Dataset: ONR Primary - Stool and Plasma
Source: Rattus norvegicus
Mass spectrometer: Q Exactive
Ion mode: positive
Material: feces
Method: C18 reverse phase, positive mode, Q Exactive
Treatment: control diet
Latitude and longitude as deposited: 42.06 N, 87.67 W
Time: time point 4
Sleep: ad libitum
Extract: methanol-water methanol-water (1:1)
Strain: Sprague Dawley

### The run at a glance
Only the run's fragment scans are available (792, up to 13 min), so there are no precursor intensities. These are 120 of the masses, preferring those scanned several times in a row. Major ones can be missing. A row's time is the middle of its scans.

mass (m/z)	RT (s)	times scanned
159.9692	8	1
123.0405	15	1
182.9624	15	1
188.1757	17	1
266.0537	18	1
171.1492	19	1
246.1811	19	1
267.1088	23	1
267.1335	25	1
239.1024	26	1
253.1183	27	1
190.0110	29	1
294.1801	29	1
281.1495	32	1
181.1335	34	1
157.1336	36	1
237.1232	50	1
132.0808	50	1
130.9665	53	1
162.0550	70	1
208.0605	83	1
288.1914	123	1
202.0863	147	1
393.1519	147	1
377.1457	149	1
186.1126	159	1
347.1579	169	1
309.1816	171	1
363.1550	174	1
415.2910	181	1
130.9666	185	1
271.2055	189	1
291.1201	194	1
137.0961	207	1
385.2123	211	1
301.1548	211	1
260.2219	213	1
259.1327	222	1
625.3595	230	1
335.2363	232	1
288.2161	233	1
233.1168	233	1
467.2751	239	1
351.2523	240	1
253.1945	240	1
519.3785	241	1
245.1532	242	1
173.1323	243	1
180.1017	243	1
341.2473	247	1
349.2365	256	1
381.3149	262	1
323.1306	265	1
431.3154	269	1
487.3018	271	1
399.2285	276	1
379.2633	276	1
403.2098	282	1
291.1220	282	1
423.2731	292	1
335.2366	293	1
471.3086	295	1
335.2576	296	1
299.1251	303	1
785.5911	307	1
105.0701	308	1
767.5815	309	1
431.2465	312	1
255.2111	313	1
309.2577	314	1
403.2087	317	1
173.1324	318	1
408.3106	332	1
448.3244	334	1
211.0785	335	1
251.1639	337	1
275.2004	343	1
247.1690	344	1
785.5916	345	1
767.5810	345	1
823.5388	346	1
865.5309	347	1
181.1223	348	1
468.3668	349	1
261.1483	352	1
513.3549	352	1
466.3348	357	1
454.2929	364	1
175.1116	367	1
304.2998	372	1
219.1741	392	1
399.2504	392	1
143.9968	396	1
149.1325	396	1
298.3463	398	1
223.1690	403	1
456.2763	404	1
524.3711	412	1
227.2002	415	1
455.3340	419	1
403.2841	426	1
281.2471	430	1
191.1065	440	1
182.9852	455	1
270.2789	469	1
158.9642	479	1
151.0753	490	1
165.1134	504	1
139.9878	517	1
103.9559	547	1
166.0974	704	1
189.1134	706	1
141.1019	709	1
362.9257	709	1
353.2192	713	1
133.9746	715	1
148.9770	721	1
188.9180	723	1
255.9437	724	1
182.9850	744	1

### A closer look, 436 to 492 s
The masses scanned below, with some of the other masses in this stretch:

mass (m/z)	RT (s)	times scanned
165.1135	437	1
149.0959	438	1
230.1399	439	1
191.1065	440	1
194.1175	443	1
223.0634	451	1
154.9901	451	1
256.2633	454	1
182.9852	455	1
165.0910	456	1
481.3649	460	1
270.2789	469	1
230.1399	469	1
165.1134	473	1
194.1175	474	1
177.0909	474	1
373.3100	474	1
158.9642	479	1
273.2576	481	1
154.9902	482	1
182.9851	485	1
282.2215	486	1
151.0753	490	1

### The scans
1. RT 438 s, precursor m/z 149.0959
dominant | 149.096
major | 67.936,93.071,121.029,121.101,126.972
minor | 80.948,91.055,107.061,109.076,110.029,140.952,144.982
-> Ion formula C10H13O+; adduct and structure open. This scan alone may not settle the call.

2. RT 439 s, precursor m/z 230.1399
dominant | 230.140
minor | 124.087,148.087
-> Likely formula C12H15N5 ([M+H]+, ion C12H16N5+). This scan alone may not settle the call. Estimated probability 0.90.
Ranked candidates for C12H15N5 [M+H]+: Cc1cc(Nc2cc(C)nc(C)n2)nc(C)n1: 44% | Cc1cc(Nc2nc(C)cc(C)n2)nc(C)n1 (in silico): 3% | not listed: 53%
Peaks: 124.087 C6H10N3+ | 148.087 C8H10N3+ | 230.140 C12H16N5+ precursor

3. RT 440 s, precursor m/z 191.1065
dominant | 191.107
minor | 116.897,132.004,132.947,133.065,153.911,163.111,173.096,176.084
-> Likely formula C12H14O2 ([M+H]+, ion C12H15O2+). Estimated probability 0.85.
Ranked candidates for C12H14O2 [M+H]+: Precocene I, COc1ccc2c(c1)OC(C)(C)C=C2: 46% | 2,7,8-trimethyl-7,8-dihydrochromen-4-one, Cc1cc(=O)c2c(o1)C(C)C(C)C=C2: 6% | 2,4,6,7-tetramethyl-1-benzofuran-3-one, Cc1cc(C)c2c(c1C)OC(C)C2=O: 5% | not listed: 43%
Peaks: 133.065 C9H9O+ | 163.111 C11H15O+ | 173.096 C12H13O+ | 176.084 C11H12O2+• | 191.107 C12H15O2+ precursor

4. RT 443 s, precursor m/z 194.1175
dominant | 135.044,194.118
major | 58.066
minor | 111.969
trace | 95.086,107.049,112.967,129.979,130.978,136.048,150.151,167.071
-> [M]+ of C11H16NO2; best candidate, uncertain: (4-carboxyphenyl)methyl-trimethylazanium, C[N+](C)(C)Cc1ccc(C(=O)O)cc1. Estimated probability 0.58.
Ranked candidates for C11H16NO2 [M]+: (4-carboxyphenyl)methyl-trimethylazanium, C[N+](C)(C)Cc1ccc(C(=O)O)cc1: 58% | (3-carboxyphenyl)methyl-trimethylazanium, C[N+](C)(C)Cc1cccc(C(=O)O)c1: 6% | not listed: 36%
Peaks: 58.066 C3H8N+ | 107.049 C7H7O+ | 135.044 C8H7O2+ | 194.118 C11H16NO2+ precursor

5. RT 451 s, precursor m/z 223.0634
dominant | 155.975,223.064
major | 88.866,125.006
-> Likely inorganic or metal-containing ion. This scan alone may not settle the call. Estimated probability 0.78.

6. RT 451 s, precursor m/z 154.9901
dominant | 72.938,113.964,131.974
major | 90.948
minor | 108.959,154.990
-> Likely inorganic or metal-containing ion. Estimated probability 0.80.

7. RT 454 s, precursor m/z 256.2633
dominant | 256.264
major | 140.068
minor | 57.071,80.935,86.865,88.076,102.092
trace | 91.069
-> Likely formula C16H33NO ([M+H]+, ion C16H34NO+).

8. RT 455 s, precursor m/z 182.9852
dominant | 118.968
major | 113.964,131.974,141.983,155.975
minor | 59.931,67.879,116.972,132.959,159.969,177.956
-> Likely inorganic or metal-containing ion. Estimated probability 0.80.

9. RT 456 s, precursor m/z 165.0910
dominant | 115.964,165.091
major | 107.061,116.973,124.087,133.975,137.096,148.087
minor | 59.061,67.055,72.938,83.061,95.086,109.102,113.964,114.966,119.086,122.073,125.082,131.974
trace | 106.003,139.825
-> Tentative composition C10H13O2+.

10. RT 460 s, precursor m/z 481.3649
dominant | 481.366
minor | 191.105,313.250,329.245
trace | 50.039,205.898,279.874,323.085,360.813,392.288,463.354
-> Tentative composition C30H50NaO3+. Estimated probability 0.71.
Peaks: 191.105 C10H16NaO2+ | 329.245 C20H34NaO2+ | 481.366 C30H50NaO3+ precursor

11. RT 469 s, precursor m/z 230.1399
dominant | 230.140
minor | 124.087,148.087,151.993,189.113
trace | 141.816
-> Tentative composition C12H16N5+. Estimated probability 0.88.
Peaks: 124.087 C6H10N3+ | 148.087 C8H10N3+ | 189.113 C10H13N4+ | 230.140 C12H16N5+ precursor

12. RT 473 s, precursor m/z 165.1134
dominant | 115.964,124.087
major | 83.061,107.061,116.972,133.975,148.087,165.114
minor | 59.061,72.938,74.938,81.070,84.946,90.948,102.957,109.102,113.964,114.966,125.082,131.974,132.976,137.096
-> Tentative composition C8H13N4+.

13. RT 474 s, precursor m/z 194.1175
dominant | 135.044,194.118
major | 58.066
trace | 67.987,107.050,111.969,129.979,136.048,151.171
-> [M]+ of C11H16NO2; best candidate, uncertain: (4-carboxyphenyl)methyl-trimethylazanium, C[N+](C)(C)Cc1ccc(C(=O)O)cc1. Estimated probability 0.58.
Ranked candidates for C11H16NO2 [M]+: (4-carboxyphenyl)methyl-trimethylazanium, C[N+](C)(C)Cc1ccc(C(=O)O)cc1: 58% | (3-carboxyphenyl)methyl-trimethylazanium, C[N+](C)(C)Cc1cccc(C(=O)O)c1: 6% | not listed: 36%
Peaks: 58.066 C3H8N+ | 107.050 C7H7O+ | 135.044 C8H7O2+ | 194.118 C11H16NO2+ precursor

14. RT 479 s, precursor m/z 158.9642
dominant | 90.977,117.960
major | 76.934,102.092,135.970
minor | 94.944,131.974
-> Likely salt cluster ion. Estimated probability 0.80.

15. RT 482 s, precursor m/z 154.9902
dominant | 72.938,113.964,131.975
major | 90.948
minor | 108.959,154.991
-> Likely inorganic or metal-containing ion. Estimated probability 0.80.

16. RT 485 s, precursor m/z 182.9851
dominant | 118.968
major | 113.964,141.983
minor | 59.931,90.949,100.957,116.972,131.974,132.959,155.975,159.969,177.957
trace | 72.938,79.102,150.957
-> Likely inorganic or metal-containing ion. Estimated probability 0.80.

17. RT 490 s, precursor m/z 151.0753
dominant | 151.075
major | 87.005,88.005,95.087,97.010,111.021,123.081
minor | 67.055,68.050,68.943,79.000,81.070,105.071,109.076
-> Ion formula C9H11O2+; adduct and structure open.

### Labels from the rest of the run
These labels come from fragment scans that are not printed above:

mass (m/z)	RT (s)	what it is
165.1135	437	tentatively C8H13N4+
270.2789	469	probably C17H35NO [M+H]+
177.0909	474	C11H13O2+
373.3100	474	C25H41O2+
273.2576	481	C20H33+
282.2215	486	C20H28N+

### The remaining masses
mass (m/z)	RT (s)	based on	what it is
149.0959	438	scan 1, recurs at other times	probably C10H13O+ (perhaps background, or a peak's tail)
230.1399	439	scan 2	probably C12H15N5 [M+H]+
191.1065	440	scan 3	probably C12H14O2 [M+H]+
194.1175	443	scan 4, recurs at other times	tentatively (4-carboxyphenyl)methyl-trimethylazanium, C11H16NO2 [M]+, usually a lab contaminant (perhaps background, or a peak's tail)
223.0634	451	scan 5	probably an inorganic or metal-containing ion
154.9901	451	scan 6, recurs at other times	probably an inorganic or metal-containing ion (perhaps background, or a peak's tail)
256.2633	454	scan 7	probably C16H33NO [M+H]+
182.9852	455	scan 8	probably an inorganic or metal-containing ion
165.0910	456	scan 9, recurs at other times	tentatively C10H13O2+ (perhaps background, or a peak's tail)
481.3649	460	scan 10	tentatively C30H50NaO3+
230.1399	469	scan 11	tentatively C12H16N5+
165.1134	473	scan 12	tentatively C8H13N4+
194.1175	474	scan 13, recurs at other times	tentatively (4-carboxyphenyl)methyl-trimethylazanium, C11H16NO2 [M]+, usually a lab contaminant (perhaps background, or a peak's tail)
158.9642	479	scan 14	probably a salt cluster ion
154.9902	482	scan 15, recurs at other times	probably an inorganic or metal-containing ion (perhaps background, or a peak's tail)
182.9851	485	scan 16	probably an inorganic or metal-containing ion
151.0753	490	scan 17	probably C9H11O2+